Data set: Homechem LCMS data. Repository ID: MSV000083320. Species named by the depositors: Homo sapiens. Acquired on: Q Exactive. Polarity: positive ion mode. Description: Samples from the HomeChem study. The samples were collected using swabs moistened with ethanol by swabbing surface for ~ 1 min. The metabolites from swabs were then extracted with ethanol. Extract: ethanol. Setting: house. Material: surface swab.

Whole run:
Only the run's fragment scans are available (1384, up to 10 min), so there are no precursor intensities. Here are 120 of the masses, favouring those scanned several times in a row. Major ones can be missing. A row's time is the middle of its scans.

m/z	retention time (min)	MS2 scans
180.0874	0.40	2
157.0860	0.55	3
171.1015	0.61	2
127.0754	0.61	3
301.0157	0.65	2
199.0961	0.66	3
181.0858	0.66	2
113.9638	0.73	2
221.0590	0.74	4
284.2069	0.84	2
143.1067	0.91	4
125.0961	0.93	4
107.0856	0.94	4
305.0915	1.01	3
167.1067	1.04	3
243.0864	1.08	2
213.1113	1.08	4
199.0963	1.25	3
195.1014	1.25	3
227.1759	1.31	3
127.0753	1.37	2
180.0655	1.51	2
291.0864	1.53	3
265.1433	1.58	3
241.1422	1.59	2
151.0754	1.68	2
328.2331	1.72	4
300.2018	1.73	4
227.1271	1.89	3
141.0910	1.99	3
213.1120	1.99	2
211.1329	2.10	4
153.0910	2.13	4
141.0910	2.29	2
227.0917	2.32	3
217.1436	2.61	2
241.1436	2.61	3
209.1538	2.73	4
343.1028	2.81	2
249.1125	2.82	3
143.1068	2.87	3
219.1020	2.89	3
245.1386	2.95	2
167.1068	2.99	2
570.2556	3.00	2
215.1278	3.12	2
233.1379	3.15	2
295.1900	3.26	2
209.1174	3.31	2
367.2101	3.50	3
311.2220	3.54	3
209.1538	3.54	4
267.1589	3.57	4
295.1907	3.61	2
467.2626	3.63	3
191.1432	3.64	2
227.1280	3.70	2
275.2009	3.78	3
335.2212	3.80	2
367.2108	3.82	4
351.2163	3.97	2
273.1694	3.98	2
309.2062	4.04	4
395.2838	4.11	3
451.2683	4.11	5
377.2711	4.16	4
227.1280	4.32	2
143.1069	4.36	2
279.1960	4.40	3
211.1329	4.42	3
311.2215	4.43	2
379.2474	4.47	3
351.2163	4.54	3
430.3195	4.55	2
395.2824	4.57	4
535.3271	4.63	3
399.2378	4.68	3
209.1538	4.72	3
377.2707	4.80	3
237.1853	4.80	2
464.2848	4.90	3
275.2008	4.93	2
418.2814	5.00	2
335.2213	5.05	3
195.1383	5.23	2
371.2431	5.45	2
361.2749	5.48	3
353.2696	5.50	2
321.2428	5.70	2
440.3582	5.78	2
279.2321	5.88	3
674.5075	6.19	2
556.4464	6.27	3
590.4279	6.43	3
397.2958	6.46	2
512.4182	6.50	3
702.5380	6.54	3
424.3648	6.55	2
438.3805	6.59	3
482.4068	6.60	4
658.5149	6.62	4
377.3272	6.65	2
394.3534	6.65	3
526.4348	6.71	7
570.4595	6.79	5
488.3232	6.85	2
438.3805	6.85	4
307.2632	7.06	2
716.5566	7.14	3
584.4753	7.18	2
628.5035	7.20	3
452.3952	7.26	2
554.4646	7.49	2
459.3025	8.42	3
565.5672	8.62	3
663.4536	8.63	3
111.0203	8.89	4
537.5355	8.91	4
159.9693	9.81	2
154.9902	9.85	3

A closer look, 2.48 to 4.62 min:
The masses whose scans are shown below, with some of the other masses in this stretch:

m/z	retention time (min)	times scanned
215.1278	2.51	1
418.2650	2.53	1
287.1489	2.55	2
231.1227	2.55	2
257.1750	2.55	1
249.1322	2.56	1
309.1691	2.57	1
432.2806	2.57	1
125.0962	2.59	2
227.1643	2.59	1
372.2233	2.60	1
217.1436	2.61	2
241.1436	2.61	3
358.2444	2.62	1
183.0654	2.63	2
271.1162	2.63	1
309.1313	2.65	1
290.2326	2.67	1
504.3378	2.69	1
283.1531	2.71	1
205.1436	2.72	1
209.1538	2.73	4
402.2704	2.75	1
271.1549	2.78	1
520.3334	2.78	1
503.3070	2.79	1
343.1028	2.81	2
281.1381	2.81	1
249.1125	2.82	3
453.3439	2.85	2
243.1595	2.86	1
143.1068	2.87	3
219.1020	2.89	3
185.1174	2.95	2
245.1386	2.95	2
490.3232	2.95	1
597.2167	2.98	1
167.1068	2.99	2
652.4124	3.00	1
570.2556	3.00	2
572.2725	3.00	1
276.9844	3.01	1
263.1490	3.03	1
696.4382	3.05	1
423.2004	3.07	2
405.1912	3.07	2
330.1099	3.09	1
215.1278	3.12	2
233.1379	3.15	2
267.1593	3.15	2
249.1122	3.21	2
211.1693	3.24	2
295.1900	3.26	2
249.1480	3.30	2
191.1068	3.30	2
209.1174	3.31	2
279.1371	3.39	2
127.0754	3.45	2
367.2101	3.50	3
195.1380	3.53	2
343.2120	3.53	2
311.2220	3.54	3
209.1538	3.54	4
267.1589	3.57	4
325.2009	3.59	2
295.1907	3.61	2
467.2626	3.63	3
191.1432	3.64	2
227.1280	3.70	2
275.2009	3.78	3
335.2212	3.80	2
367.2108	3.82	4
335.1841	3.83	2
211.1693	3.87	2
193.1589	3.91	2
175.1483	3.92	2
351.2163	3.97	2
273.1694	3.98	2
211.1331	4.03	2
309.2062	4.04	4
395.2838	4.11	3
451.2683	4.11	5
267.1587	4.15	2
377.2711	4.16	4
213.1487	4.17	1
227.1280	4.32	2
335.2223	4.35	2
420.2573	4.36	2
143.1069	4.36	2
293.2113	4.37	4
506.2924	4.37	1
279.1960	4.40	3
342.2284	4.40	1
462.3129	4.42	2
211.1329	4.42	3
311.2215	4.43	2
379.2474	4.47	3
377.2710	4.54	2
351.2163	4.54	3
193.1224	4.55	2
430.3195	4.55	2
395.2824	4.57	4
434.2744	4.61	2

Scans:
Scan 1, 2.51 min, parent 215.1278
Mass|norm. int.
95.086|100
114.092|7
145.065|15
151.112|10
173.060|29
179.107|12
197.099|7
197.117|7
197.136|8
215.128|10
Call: Ion C11H19O4+, likely [M+H]+ of C11H18O4; structure open. This scan alone may not settle the call.
Peak assignments: 95.086 C7H11+; 145.065 C10H9O+; 151.112 C10H15O+ loss of CH2O2 + H2O; 179.107 C11H15O2+ loss of 2 H2O; 197.117 C11H17O3+ loss of H2O; 215.128 C11H19O4+ precursor

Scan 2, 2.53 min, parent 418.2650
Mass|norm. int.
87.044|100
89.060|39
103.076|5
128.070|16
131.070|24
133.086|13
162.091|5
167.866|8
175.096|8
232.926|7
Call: Ion formula probably C17H40NO10+.
Peak assignments: 87.044 C4H7O2+; 89.060 C4H9O2+; 103.076 C5H11O2+; 131.070 C6H11O3+; 133.086 C6H13O3+; 162.091 C10H12NO+; 175.096 C8H15O4+

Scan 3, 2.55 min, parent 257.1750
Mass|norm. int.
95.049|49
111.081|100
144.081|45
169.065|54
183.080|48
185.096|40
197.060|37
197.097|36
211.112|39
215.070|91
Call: Ion formula C14H25O4+; adduct and structure open. This scan alone may not settle the call.
Peak assignments: 95.049 C6H7O+; 111.081 C7H11O+

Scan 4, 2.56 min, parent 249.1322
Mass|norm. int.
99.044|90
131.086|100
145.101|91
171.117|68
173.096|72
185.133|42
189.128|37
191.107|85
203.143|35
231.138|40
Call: Ion C11H21O6+, likely [M+H]+ of C11H20O6; structure open.

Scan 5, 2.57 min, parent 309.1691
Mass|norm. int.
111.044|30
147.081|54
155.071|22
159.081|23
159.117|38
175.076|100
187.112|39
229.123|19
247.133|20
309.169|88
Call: Ion C17H25O5+, likely [M+H]+ of C17H24O5; structure open.
Peak assignments: 111.044 C6H7O2+; 147.081 C10H11O+; 155.071 C8H11O3+; 159.081 C11H11O+; 159.117 C12H15+; 175.076 C11H11O2+; 187.112 C13H15O+; 229.123 C15H17O2+; 247.133 C15H19O3+ loss of C2H6O2; 309.169 C17H25O5+ precursor

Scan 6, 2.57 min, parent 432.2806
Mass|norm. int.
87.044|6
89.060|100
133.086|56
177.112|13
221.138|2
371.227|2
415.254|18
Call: Likely Nonaethylene glycol, OCCOCCOCCOCCOCCOCCOCCOCCOCCO (C18H38O10, [M+NH4]+). Likely class: Organooxygen compounds.
Candidates for C18H38O10 [M+NH4]+, with the chance of each: Nonaethylene glycol, OCCOCCOCCOCCOCCOCCOCCOCCOCCO, p=0.88; something else, p=0.12
Peak assignments: 87.044 C4H7O2+; 89.060 C4H9O2+ (*CCOCCO); 133.086 C6H13O3+ (*CCOCCOCCO); 177.112 C8H17O4+ (*CCOCCOCCOCCO); 415.254 C18H39O10+ loss of NH3

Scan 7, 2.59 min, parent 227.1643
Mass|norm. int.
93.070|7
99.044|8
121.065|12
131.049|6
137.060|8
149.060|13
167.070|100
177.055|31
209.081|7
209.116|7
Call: Ion formula C13H23O3+; adduct and structure open. This scan alone may not settle the call. Some main peaks are unassigned, so the spectrum may be mixed.

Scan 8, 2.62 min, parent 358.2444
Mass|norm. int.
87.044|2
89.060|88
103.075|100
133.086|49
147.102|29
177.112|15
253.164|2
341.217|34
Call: Likely COCCOCCOCCOCCOCCOCCOCCO (C15H32O8, [M+NH4]+). Likely class: Organooxygen compounds.
Candidates for C15H32O8 [M+NH4]+, with the chance of each: COCCOCCOCCOCCOCCOCCOCCO, p=0.76; something else, p=0.24
Peak assignments: 89.060 C4H9O2+; 103.075 C5H11O2+ (*CCOCCOC); 133.086 C6H13O3+; 147.102 C7H15O3+ (*CCOCCOCCOC); 177.112 C8H17O4+; 341.217 C15H33O8+ loss of NH3

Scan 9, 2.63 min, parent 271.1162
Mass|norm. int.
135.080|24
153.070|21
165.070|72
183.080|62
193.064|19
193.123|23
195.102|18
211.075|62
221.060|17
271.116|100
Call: Small ions: 153.070 C12H9+, 135.080 C9H11O+. No formula scored well. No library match.

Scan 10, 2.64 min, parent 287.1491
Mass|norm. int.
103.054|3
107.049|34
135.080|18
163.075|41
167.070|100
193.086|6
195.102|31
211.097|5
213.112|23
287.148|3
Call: Tentatively COc1cc(CCCO)cc(OC)c1OC(CO)CO (C14H22O6, [M+H]+). Likely class: Benzene and substituted derivatives.
Candidates for C14H22O6 [M+H]+, with the chance of each: COc1cc(CCCO)cc(OC)c1OC(CO)CO, p=0.67; something else, p=0.33
Peak assignments: 107.049 C7H7O+; 135.080 C9H11O+; 167.070 C9H11O3+; 193.086 C11H13O3+; 195.102 C11H15O3+ loss of C3H8O3; 211.097 C11H15O4+ loss of C3H8O2; 213.112 C11H17O4+ loss of C3H6O2; 287.148 C14H23O6+ precursor

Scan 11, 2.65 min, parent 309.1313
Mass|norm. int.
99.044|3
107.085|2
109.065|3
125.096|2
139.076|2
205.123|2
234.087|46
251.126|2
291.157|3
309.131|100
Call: Tentatively COc1cc(CCCO)cc(OC)c1OC(CO)CO (C14H22O6, [M+Na]+). Likely class: Benzene and substituted derivatives.
Candidates for C14H22O6 [M+Na]+, with the chance of each: COc1cc(CCCO)cc(OC)c1OC(CO)CO, p=0.52; something else, p=0.48
Peak assignments: 99.044 C5H7O2+; 107.085 C8H11+; 109.065 C7H9O+; 125.096 C8H13O+; 139.076 C8H11O2+; 205.123 C13H17O2+; 234.087 C11H15NaO4+•; 251.126 C12H20NaO4+ loss of C2H2O2; 309.131 C14H22NaO6+ precursor

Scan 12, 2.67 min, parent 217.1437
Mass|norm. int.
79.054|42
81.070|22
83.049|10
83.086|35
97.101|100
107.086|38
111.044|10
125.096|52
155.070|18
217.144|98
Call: Tentatively the lipid MG 8:0;O (C11H22O5, [M+H-H2O]+).
Peak assignments: 79.054 C6H7+; 81.070 C6H9+; 83.049 C5H7O+; 83.086 C6H11+; 97.101 C7H13+; 107.086 C8H11+; 111.044 C6H7O2+; 125.096 C8H13O+ loss of C3H8O3; 155.070 C8H11O3+; 217.144 C11H21O4+ precursor

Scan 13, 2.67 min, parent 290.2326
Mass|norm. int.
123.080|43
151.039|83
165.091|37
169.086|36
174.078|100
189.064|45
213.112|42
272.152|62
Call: Ion formula probably C15H32NO4+. This scan alone may not settle the call.

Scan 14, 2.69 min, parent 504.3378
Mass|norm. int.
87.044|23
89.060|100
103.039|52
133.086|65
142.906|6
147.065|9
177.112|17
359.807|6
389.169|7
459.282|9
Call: Ion C22H50NO11+, likely [M+NH4]+ of C22H46O11; structure open. Likely class: Organooxygen compounds.
Peak assignments: 87.044 C4H7O2+; 89.060 C4H9O2+; 103.039 C4H7O3+; 133.086 C6H13O3+; 147.065 C6H11O4+; 177.112 C8H17O4+

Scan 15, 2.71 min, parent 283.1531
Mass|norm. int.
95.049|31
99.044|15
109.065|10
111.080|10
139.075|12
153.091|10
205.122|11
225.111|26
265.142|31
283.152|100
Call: Mass differences fit H2O to 265.142. Small ions: 153.091 C9H13O2+, 111.080 C7H11O+, 109.065 C7H9O+, 99.044 C5H7O2+, 95.049 C6H7O+. No formula scored well. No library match.

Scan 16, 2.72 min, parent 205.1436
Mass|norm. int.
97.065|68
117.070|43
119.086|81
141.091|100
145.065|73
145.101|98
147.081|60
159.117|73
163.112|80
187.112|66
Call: Ion C10H21O4+, likely [M+H]+ of C10H20O4; structure open.

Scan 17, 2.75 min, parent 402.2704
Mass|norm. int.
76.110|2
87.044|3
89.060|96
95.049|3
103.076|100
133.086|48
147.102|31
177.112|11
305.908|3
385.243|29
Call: Likely COCCOCCOCCOCCOCCOCCOCCOCCO (C17H36O9, [M+NH4]+).
Candidates for C17H36O9 [M+NH4]+, with the chance of each: COCCOCCOCCOCCOCCOCCOCCOCCO, p=0.77; something else, p=0.23
Peak assignments: 89.060 C4H9O2+; 103.076 C5H11O2+ (*CCOCCOC); 133.086 C6H13O3+; 147.102 C7H15O3+ (*CCOCCOCCOC); 177.112 C8H17O4+; 385.243 C17H37O9+ loss of NH3

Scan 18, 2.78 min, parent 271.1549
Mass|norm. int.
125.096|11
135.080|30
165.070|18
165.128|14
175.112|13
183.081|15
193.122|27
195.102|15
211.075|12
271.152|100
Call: Mass differences fit C6H10O4 to 125.096. Tentative formulas, best first: C14H23O5+, score 0.84. Assuming C14H23O5+: assigned ions: 195.102 C11H15O3+, 193.122 C12H17O2+, 183.081 C13H11O+, 175.112 C12H15O+, 165.128 C11H17O+, 135.080 C9H11O+, 125.096 C8H13O+. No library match. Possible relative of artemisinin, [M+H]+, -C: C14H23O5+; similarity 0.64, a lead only.

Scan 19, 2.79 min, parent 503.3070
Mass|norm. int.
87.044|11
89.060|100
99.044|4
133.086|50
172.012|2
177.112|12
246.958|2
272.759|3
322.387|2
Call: Likely undecaethylene glycol, OCCOCCOCCOCCOCCOCCOCCOCCOCCOCCOCCO (C22H46O12, [M+H]+).
Candidates for C22H46O12 [M+H]+, with the chance of each: undecaethylene glycol, OCCOCCOCCOCCOCCOCCOCCOCCOCCOCCOCCO, p=0.86; something else, p=0.14
Peak assignments: 87.044 C4H7O2+; 89.060 C4H9O2+ (*CCOCCO); 133.086 C6H13O3+ (*CCOCCOCCO); 177.112 C8H17O4+ (*CCOCCOCCOCCO)

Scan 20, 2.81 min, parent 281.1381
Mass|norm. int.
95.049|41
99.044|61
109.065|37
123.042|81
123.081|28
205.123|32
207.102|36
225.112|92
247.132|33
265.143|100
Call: Small ions: 123.081 C8H11O+, 109.065 C7H9O+, 99.044 C5H7O2+, 95.049 C6H7O+. No formula scored well. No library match.

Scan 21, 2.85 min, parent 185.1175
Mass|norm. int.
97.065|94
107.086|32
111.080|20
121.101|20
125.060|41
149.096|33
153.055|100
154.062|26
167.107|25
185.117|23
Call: Ion C10H17O3+, likely [M+H]+ of C10H16O3; structure open.
Peak assignments: 97.065 C6H9O+ loss of C4H8O2; 107.086 C8H11+ loss of C2H6O3; 111.080 C7H11O+ loss of C3H6O2; 121.101 C9H13+ loss of CH2O2 + H2O; 125.060 C7H9O2+ loss of C3H8O; 149.096 C10H13O+ loss of 2 H2O; 167.107 C10H15O2+ loss of H2O; 185.117 C10H17O3+ precursor

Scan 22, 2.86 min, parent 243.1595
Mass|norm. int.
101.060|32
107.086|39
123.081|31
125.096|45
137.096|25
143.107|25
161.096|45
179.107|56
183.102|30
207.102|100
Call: Ion C13H23O4+, likely [M+H]+ of C13H22O4; structure open.
Peak assignments: 101.060 C5H9O2+; 107.086 C8H11+; 123.081 C8H11O+; 125.096 C8H13O+; 137.096 C9H13O+; 143.107 C8H15O2+; 161.096 C11H13O+; 179.107 C11H15O2+; 183.102 C10H15O3+ loss of C3H8O

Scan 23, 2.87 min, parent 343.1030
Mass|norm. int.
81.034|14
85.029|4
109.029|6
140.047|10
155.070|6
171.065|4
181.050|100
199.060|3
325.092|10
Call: [M+H-H2O]+ of C15H20O10; a weak lead is COc1cc(C(=O)OCC2OC(O)C(O)C(O)C2O)cc(OC)c1O or something close to it.
Peak assignments: 81.034 C5H5O+; 85.029 C4H5O2+; 109.029 C6H5O2+; 155.070 C8H11O3+; 171.065 C8H11O4+; 181.050 C9H9O4+; 325.092 C15H17O8+ loss of H2O

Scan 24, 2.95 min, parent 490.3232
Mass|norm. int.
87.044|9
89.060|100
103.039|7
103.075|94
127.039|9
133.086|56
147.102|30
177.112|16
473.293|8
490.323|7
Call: Likely COCCOCCOCCOCCOCCOCCOCCOCCOCCOCCO (C21H44O11, [M+NH4]+). Likely class: Organooxygen compounds.
Candidates for C21H44O11 [M+NH4]+, with the chance of each: COCCOCCOCCOCCOCCOCCOCCOCCOCCOCCO, p=0.75; something else, p=0.25
Peak assignments: 87.044 C4H7O2+; 89.060 C4H9O2+; 103.039 C4H7O3+; 103.075 C5H11O2+ (*CCOCCOC); 127.039 C6H7O3+; 133.086 C6H13O3+; 147.102 C7H15O3+ (*CCOCCOCCOC); 177.112 C8H17O4+; 490.323 C21H48NO11+ precursor

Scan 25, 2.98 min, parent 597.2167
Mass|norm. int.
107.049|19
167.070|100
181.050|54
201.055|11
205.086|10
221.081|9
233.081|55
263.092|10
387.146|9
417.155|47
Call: [M+H]+ of C28H36O14; a weak lead is COc1cc(C(=O)C2COC(c3cc(OC)c(OC4OC(CO)C(O)C(O)C4O)c(OC)c3)C2CO)cc(OC)c1O or something close to it. Likely class: Lignan glycosides.
Peak assignments: 107.049 C7H7O+; 167.070 C9H11O3+; 181.050 C9H9O4+; 201.055 C12H9O3+; 205.086 C12H13O3+; 221.081 C12H13O4+; 233.081 C13H13O4+; 263.092 C14H15O5+; 387.146 C21H23O7+; 417.155 C22H25O8+

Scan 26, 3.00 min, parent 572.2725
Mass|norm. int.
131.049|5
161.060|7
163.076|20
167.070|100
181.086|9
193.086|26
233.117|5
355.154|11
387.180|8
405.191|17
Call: [M+NH4]+ of C27H38O12; a weak lead is Ssioriside, COc1cc(CC(CO)C(COC2OCC(O)C(O)C2O)Cc2cc(OC)c(O)c(OC)c2)cc(OC)c1O or something close to it. Likely class: Lignan glycosides.
Peak assignments: 131.049 C9H7O+; 161.060 C10H9O2+; 163.076 C10H11O2+; 167.070 C9H11O3+; 181.086 C10H13O3+; 193.086 C11H13O3+; 233.117 C14H17O3+; 405.191 C22H29O7+

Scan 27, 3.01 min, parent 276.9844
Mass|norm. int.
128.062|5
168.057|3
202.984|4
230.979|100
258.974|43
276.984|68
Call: Likely inorganic or metal-containing ion.

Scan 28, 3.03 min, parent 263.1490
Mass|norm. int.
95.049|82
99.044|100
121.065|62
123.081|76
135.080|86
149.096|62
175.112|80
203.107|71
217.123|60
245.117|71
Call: Ion C12H23O6+, likely [M+H]+ of C12H22O6; structure open. This scan alone may not settle the call.
Peak assignments: 95.049 C6H7O+; 99.044 C5H7O2+; 121.065 C8H9O+; 123.081 C8H11O+; 135.080 C9H11O+; 149.096 C10H13O+

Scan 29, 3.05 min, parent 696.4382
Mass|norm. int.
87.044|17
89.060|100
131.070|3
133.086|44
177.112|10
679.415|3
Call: Likely HO-PEG15-OH, OCCOCCOCCOCCOCCOCCOCCOCCOCCOCCOCCOCCOCCOCCOCCO (C30H62O16, [M+NH4]+). Likely class: Organooxygen compounds.
Candidates for C30H62O16 [M+NH4]+, with the chance of each: HO-PEG15-OH, OCCOCCOCCOCCOCCOCCOCCOCCOCCOCCOCCOCCOCCOCCOCCO, p=0.89; something else, p=0.11
Peak assignments: 87.044 C4H7O2+; 89.060 C4H9O2+ (*CCOCCO); 133.086 C6H13O3+ (*CCOCCOCCO); 177.112 C8H17O4+ (*CCOCCOCCOCCO)

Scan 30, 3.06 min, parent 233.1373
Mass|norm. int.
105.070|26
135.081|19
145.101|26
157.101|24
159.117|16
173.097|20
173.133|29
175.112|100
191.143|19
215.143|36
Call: Small ions: 173.133 C13H17+, 159.117 C12H15+, 157.101 C12H13+, 145.101 C11H13+, 105.070 C8H9+. No formula scored well. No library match.

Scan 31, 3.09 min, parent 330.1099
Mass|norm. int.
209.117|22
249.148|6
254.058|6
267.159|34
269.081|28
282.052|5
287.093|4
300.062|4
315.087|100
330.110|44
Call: Likely metal adduct ion.

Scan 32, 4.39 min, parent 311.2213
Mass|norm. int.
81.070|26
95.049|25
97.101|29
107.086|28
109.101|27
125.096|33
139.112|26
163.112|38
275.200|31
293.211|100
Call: Ion formula C18H31O4+; adduct and structure open.
Peak assignments: 81.070 C6H9+; 95.049 C6H7O+; 97.101 C7H13+; 107.086 C8H11+; 109.101 C8H13+; 125.096 C8H13O+; 139.112 C9H15O+; 163.112 C11H15O+; 275.200 C18H27O2+ loss of 2 H2O; 293.211 C18H29O3+ loss of H2O

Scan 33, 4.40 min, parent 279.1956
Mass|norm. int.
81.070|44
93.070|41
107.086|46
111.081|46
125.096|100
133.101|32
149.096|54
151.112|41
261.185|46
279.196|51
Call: Ion formula C17H27O3+; adduct and structure open.
Peak assignments: 81.070 C6H9+; 93.070 C7H9+; 107.086 C8H11+; 111.081 C7H11O+; 125.096 C8H13O+; 133.101 C10H13+; 149.096 C10H13O+; 151.112 C10H15O+; 261.185 C17H25O2+ loss of H2O; 279.196 C17H27O3+ precursor

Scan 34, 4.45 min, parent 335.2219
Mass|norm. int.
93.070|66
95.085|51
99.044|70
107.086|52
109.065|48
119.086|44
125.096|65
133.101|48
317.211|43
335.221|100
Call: Ion formula C20H31O4+; adduct and structure open.
Peak assignments: 93.070 C7H9+; 95.085 C7H11+; 99.044 C5H7O2+; 107.086 C8H11+; 109.065 C7H9O+; 119.086 C9H11+; 125.096 C8H13O+; 133.101 C10H13+; 317.211 C20H29O3+ loss of H2O; 335.221 C20H31O4+ precursor

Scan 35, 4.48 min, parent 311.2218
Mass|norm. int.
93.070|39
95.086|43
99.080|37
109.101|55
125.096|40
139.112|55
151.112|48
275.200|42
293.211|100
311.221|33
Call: Ion formula C18H31O4+; adduct and structure open.
Peak assignments: 93.070 C7H9+; 95.086 C7H11+; 99.080 C6H11O+; 109.101 C8H13+; 125.096 C8H13O+; 139.112 C9H15O+; 151.112 C10H15O+; 275.200 C18H27O2+ loss of 2 H2O; 293.211 C18H29O3+ loss of H2O; 311.221 C18H31O4+ precursor

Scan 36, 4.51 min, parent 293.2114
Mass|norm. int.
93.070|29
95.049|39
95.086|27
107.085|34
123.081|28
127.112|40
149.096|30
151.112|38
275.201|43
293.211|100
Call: Ion formula C18H29O3+; adduct and structure open.
Peak assignments: 93.070 C7H9+; 95.049 C6H7O+; 95.086 C7H11+; 107.085 C8H11+; 123.081 C8H11O+; 127.112 C8H15O+; 149.096 C10H13O+; 151.112 C10H15O+; 275.201 C18H27O2+ loss of H2O; 293.211 C18H29O3+ precursor

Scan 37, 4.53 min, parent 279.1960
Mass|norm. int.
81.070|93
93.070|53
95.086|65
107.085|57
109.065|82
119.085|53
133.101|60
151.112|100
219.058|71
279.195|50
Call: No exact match. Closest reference: 5-hydroxyculmorin, CC1(C)C(O)CCC2(C)C3C(O)CC2(C)C(O)C31 ([M+H-H2O]+ 237.1849), shifted by +42.0106 (+C2H2O). That gives C17H27O3+. The link is tentative.
Peak assignments: 81.070 C6H9+; 93.070 C7H9+; 95.086 C7H11+; 107.085 C8H11+; 109.065 C7H9O+; 119.085 C9H11+; 133.101 C10H13+; 151.112 C10H15O+; 279.195 C17H27O3+ precursor

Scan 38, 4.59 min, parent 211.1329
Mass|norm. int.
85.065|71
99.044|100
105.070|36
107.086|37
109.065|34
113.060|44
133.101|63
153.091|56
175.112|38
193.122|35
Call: Ion formula C12H19O3+; adduct and structure open.
Peak assignments: 85.065 C5H9O+; 99.044 C5H7O2+; 105.070 C8H9+; 107.086 C8H11+; 109.065 C7H9O+; 113.060 C6H9O2+ loss of C6H10O; 133.101 C10H13+ loss of C2H6O3; 153.091 C9H13O2+ loss of C3H6O; 175.112 C12H15O+ loss of 2 H2O; 193.122 C12H17O2+ loss of H2O

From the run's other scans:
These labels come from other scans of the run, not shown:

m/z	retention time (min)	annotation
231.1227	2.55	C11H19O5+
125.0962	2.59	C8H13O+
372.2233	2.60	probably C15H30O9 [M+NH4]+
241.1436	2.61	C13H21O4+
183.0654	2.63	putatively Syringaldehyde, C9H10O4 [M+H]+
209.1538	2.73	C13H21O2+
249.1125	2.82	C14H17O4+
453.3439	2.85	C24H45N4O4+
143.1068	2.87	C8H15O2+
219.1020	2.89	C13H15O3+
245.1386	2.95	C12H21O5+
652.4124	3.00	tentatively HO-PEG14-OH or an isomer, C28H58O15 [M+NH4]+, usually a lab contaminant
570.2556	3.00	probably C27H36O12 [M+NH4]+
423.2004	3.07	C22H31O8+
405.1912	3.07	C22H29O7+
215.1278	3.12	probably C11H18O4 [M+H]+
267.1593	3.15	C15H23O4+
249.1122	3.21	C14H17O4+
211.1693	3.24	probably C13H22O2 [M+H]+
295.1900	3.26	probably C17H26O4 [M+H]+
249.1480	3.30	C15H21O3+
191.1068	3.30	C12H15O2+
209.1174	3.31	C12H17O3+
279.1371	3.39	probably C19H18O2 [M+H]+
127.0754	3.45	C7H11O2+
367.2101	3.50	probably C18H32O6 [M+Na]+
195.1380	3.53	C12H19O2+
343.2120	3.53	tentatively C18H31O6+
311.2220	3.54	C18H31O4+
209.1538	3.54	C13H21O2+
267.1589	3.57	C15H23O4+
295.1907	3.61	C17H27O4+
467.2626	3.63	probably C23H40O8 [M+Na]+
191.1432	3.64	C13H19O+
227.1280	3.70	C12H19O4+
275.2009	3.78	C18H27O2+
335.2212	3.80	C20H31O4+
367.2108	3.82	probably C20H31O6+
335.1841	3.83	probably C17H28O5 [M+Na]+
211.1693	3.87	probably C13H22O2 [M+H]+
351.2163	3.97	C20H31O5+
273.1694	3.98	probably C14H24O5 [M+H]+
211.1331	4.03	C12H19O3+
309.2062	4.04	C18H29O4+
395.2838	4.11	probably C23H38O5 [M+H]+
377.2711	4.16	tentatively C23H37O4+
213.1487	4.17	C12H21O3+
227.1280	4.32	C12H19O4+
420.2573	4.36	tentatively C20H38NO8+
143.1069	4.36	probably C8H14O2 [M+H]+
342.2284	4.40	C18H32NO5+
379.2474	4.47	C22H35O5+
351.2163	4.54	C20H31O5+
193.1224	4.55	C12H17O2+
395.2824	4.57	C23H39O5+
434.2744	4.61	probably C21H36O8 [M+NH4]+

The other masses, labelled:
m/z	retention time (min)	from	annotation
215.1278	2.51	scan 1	probably C11H18O4 [M+H]+
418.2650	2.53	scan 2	tentatively C17H40NO10+
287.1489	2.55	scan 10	tentatively COc1cc(CCCO)cc(OC)c1OC(CO)CO, C14H22O6 [M+H]+
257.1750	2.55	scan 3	probably C14H25O4+
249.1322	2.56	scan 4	probably C11H20O6 [M+H]+
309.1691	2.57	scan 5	probably C17H24O5 [M+H]+
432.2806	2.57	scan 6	likely Nonaethylene glycol, C18H38O10 [M+NH4]+, usually a lab contaminant
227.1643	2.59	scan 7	probably C13H23O3+ (the spectrum may be mixed)
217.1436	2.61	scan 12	tentatively MG 8:0;O, C11H22O5 [M+H-H2O]+
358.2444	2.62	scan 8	likely COCCOCCOCCOCCOCCOCCOCCO, C15H32O8 [M+NH4]+, usually a lab contaminant
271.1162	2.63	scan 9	unknown
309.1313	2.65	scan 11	tentatively COc1cc(CCCO)cc(OC)c1OC(CO)CO, C14H22O6 [M+Na]+
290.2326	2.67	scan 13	tentatively C15H32NO4+
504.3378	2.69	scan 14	probably C22H46O11 [M+NH4]+
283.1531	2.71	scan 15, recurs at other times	unknown (perhaps background, or a peak's tail)
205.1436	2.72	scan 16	probably C10H20O4 [M+H]+
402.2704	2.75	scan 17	likely COCCOCCOCCOCCOCCOCCOCCOCCO, C17H36O9 [M+NH4]+, usually a lab contaminant
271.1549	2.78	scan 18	unknown
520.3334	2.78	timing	probably [M+NH4]+ of the molecule that gives 503.3070 (likely undecaethylene glycol), usually a lab contaminant
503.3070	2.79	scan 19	likely undecaethylene glycol, C22H46O12 [M+H]+, usually a lab contaminant
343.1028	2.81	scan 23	tentatively COc1cc(C(=O)OCC2OC(O)C(O)C(O)C2O)cc(OC)c1O or an isomer, C15H20O10 [M+H-H2O]+
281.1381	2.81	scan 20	unknown
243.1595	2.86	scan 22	probably C13H22O4 [M+H]+
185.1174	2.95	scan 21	probably C10H16O3 [M+H]+
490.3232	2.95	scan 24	likely COCCOCCOCCOCCOCCOCCOCCOCCOCCOCCO, C21H44O11 [M+NH4]+, usually a lab contaminant
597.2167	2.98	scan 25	tentatively COc1cc(C(=O)C2COC(c3cc(OC)c(OC4OC(CO)C(O)C(O)C4O)c(OC)c3)C2CO)cc(OC)c1O or an isomer, C28H36O14 [M+H]+
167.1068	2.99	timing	probably [M+H-H2O]+ of the molecule that gives 185.1174 (C10H16O3)
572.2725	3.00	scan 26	tentatively Ssioriside or an isomer, C27H38O12 [M+NH4]+
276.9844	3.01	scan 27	probably an inorganic or metal-containing ion
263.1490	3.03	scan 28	probably C12H22O6 [M+H]+
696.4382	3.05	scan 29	likely HO-PEG15-OH, C30H62O16 [M+NH4]+, usually a lab contaminant
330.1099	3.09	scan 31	probably a metal adduct ion
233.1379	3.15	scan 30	unknown
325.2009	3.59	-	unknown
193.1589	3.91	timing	probably [M+H-H2O]+ of the molecule that gives 211.1693 (C13H22O2)
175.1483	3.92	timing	probably [M+H-2H2O]+ of the molecule that gives 211.1693 (C13H22O2)
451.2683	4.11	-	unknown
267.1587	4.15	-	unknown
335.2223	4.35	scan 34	C20H31O4+
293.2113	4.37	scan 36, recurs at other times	C18H29O3+ (perhaps background, or a peak's tail)
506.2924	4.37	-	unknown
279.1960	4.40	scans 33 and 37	C17H27O3+
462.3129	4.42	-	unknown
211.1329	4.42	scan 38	C12H19O3+
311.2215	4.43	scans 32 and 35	C18H31O4+
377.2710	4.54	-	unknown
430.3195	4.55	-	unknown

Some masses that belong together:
- At 2.79 min, 2 masses probably come from one molecule, likely undecaethylene glycol (C22H46O12), usually a lab contaminant: 503.3070 [M+H]+ and 520.3334 [M+NH4]+.
- At 2.95 min, 2 masses probably come from one molecule, C10H16O3: 185.1174 [M+H]+ and 167.1068 [M+H-H2O]+.
- At 3.87 min, 3 masses probably come from one molecule, C13H22O2: 211.1693 [M+H]+, 193.1589 [M+H-H2O]+ and 175.1483 [M+H-2H2O]+.